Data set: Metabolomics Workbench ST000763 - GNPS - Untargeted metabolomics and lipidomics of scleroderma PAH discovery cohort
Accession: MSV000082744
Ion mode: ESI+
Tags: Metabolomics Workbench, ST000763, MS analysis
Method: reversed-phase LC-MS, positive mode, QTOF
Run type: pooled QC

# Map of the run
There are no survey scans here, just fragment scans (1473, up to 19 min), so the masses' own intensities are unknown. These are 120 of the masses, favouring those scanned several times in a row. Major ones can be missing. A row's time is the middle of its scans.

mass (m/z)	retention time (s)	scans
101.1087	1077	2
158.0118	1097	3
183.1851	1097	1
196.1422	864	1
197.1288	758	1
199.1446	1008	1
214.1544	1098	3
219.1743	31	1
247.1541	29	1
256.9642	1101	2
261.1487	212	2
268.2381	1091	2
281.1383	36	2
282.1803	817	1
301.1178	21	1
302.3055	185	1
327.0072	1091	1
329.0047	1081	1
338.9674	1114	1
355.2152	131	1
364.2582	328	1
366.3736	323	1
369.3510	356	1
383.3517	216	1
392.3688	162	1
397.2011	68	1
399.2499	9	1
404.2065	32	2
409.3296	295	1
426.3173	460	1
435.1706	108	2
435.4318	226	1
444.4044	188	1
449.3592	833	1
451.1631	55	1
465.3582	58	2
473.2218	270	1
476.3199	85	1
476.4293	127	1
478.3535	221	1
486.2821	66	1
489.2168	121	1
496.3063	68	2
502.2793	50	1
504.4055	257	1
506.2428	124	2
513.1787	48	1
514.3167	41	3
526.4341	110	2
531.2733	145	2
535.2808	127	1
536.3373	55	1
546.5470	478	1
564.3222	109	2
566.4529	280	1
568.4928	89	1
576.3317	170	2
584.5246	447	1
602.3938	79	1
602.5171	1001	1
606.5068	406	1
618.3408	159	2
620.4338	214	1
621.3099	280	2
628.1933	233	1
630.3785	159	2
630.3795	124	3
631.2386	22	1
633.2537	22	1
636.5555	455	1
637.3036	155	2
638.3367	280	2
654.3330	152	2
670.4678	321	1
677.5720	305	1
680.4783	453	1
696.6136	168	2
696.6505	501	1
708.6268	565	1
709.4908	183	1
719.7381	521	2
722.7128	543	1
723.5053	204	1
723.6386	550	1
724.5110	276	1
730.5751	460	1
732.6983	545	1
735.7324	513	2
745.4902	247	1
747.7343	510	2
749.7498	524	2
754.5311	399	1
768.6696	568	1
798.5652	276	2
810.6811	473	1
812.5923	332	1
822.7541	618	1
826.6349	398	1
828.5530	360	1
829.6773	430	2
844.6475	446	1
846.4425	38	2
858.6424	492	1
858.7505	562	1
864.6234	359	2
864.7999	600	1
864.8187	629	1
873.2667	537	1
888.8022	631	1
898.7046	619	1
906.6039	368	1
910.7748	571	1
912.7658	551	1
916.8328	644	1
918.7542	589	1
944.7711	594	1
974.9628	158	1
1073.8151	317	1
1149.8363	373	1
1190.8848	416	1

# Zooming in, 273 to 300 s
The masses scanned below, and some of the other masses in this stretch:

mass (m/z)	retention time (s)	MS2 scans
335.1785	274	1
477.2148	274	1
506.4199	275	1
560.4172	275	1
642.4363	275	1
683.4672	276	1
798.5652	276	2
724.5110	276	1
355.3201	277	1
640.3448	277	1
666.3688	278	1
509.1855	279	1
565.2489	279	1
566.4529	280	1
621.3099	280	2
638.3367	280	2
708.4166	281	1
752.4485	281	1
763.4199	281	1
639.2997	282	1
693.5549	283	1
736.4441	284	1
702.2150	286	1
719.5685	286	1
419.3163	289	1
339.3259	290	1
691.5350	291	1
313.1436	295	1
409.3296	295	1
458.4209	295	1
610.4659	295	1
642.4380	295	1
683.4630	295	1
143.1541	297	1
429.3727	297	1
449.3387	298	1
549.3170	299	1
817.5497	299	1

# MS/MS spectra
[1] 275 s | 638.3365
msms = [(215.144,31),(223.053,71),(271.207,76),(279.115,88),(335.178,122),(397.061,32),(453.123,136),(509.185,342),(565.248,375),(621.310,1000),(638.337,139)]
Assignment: Ion formula probably C33H54NO7P2+.
Structure candidates for C33H50O7P2 [M+NH4]+, most likely first: CC(C)(C)c1ccc(OP2OCC3(CO2)COP(=O)(Oc2ccc(C(C)(C)C)cc2C(C)(C)C)OC3)c(C(C)(C)C)c1: 39% | something else: 61%
Peak assignments: 223.053 C11H12O3P+ | 271.207 C19H27O+ | 453.123 C21H27O7P2+ | 509.185 C25H35O7P2+ | 565.248 C29H43O7P2+ | 621.310 C33H51O7P2+ | 638.337 C33H54NO7P2+ (precursor)

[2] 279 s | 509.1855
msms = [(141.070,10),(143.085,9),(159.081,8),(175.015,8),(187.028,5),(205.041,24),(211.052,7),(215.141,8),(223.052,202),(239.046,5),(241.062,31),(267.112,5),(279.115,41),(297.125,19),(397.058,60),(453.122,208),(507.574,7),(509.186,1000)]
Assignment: Reads as metal adduct ion.

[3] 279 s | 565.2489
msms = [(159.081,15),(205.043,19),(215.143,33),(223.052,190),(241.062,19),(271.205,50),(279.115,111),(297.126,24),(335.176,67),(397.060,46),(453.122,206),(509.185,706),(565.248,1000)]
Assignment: Ion formula probably C29H43O7P2+.
Peak assignments: 215.143 C15H19O+ | 223.052 C11H12O3P+ | 271.205 C19H27O+ | 279.115 C15H20O3P+ | 397.060 C17H19O7P2+ | 453.122 C21H27O7P2+ | 509.185 C25H35O7P2+ | 565.248 C29H43O7P2+ (precursor)

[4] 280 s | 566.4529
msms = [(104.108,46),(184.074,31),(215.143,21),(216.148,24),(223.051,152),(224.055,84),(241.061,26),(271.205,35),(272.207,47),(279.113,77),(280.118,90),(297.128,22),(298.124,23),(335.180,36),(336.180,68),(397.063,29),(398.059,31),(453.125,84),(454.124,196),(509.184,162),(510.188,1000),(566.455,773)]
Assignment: Ion formula probably C30H65NO6P+.

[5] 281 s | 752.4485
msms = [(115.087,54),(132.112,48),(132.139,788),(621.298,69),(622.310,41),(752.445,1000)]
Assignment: Low-mass fragments fit 132.139 C7H18NO+, 115.087 C5H11N2O+. Formula: undetermined. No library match.

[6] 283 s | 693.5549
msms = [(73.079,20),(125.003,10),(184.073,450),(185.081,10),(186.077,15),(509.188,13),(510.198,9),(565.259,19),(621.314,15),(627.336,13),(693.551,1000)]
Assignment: Formula candidates: C37H78N2O7P+ 0.18. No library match.

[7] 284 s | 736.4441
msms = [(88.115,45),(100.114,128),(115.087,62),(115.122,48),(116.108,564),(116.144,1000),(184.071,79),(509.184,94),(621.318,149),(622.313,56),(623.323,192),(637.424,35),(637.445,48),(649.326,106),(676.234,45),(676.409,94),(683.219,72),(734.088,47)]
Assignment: Low-mass fragments fit 116.144 C7H18N+, 116.108 C6H14NO+, 115.087 C5H11N2O+. Formula: undetermined. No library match.

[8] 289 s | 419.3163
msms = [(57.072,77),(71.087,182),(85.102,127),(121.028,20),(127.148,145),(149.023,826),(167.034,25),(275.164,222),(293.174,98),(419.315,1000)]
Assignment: [M+H]+ of C26H42O4; probably Diisononyl phthalate, CC(C)CCCCCCOC(=O)c1ccccc1C(=O)OCCCCCCC(C)C or a near isomer.
Peak assignments: 127.148 C9H19+ | 149.023 C8H5O3+ | 275.164 C17H23O3+ | 293.174 C17H25O4+ | 419.315 C26H43O4+ (precursor)

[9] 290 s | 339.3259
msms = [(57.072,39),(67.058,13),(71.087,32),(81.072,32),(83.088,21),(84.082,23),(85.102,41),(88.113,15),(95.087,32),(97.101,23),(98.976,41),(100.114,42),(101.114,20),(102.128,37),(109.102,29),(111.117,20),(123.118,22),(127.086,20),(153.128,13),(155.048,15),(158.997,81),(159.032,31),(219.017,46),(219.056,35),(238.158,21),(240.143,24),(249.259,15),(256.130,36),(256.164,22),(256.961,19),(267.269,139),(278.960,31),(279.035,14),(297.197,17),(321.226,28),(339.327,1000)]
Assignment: Low-mass fragments fit 153.128 C10H17O+, 123.118 C9H15+, 111.117 C8H15+, 109.102 C8H13+, 102.128 C6H16N+, 97.101 C7H13+. Formula: undetermined. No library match.

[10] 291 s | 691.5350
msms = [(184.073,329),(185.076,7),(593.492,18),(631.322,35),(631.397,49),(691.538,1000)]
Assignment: Probably SM 32:1;O3, C37H75N2O7P, as [M+H]+. This scan alone may not settle the call.
Peak assignments: 184.073 C5H15NO4P+ | 691.538 C37H76N2O7P+ (precursor)

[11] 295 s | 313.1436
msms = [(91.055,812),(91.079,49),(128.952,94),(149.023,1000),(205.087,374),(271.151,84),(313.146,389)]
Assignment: [M+H]+ of C19H20O4; probably Benzyl butyl phthalate, CCCCOC(=O)c1ccccc1C(=O)OCc1ccccc1 or a near isomer. Likely class: Benzene and substituted derivatives. This scan alone may not settle the call.
Peak assignments: 91.055 C7H7+ | 149.023 C8H5O3+ | 205.087 C12H13O3+ | 313.146 C19H21O4+ (precursor)

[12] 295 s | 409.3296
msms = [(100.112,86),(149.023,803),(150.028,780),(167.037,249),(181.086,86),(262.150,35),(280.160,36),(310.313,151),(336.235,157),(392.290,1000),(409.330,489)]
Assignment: Ion formula probably C25H45O4+. This scan alone may not settle the call.

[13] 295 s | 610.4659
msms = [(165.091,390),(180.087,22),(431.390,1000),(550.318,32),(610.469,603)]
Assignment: [M+NH4]+ of C35H60O7; a weak lead is Cc1c(C)c2c(c(C)c1OC1OC(CO)C(O)C(O)C1O)CCC(C)(CCCC(C)CCCC(C)CCCC(C)C)O2 or something close to it. Likely class: Prenol lipids.
Peak assignments: 165.091 C10H13O2+ | 431.390 C29H51O2+ | 610.469 C35H64NO7+ (precursor)

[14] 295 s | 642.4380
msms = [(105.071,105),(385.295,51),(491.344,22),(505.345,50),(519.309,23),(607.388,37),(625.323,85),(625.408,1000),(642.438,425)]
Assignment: Ion formula probably C38H60NO7+.
Structure candidates for C38H56O7 [M+NH4]+, most likely first: CCCCCCCCCCCCCCCC(=O)OCC(O)C1OC(c2ccc(C)cc2)OC2COC(c3ccc(C)cc3)OC21 (in silico): 10% | something else: 90%
Peak assignments: 385.295 C22H41O5+ | 625.408 C38H57O7+ | 642.438 C38H60NO7+ (precursor)

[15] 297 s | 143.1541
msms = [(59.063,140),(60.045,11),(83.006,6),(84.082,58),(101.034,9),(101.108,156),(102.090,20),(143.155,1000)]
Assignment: Ion C8H19N2+, likely [M+H]+ of C8H18N2; structure open.

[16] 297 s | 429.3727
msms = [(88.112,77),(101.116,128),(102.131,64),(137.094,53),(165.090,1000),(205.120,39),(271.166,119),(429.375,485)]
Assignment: Ion formula probably C29H49O2+.
Peak assignments: 165.090 C10H13O2+ | 429.375 C29H49O2+ (precursor)

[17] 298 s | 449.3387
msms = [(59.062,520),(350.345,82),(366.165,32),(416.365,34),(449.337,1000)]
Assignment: Ion formula probably C29H46NaO2+. Another ion of the same compound would help confirm this.

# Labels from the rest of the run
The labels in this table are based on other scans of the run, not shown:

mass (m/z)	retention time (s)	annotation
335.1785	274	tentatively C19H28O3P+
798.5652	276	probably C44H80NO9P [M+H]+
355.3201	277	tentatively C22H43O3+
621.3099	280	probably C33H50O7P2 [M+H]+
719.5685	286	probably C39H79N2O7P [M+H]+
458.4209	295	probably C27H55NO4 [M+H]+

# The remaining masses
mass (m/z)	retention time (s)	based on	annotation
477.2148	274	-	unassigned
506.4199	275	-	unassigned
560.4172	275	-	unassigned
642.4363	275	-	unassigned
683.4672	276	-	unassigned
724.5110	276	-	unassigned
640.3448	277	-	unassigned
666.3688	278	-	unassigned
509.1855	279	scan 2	probably a metal adduct ion
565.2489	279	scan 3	tentatively C29H43O7P2+
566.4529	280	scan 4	tentatively C30H65NO6P+
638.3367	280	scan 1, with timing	probably [M+NH4]+ of the molecule that gives 621.3099 (C33H50O7P2)
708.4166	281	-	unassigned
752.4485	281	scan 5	unassigned
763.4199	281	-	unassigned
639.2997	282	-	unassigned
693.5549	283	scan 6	unassigned
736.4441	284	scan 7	unassigned
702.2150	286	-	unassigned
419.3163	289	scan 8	likely Diisononyl phthalate or an isomer, C26H42O4 [M+H]+, usually a lab contaminant
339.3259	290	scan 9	unassigned
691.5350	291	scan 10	likely SM 32:1;O3, C37H75N2O7P [M+H]+
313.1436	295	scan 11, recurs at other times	likely Benzyl butyl phthalate or an isomer, C19H20O4 [M+H]+, usually a lab contaminant (perhaps background, or a peak's tail)
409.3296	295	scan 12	tentatively C25H45O4+
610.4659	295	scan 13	tentatively Cc1c(C)c2c(c(C)c1OC1OC(CO)C(O)C(O)C1O)CCC(C)(CCCC(C)CCCC(C)CCCC(C)C)O2 or an isomer, C35H60O7 [M+NH4]+
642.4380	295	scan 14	tentatively C38H60NO7+
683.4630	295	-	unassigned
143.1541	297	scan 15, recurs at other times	probably C8H18N2 [M+H]+ (perhaps background, or a peak's tail)
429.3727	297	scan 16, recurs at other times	tentatively C29H49O2+ (perhaps background, or a peak's tail)
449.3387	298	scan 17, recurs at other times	tentatively C29H46NaO2+ (perhaps background, or a peak's tail)
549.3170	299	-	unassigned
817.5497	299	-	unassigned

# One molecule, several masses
- At 280 s, 2 masses probably come from one molecule, C33H50O7P2: 621.3099 [M+H]+ and 638.3367 [M+NH4]+.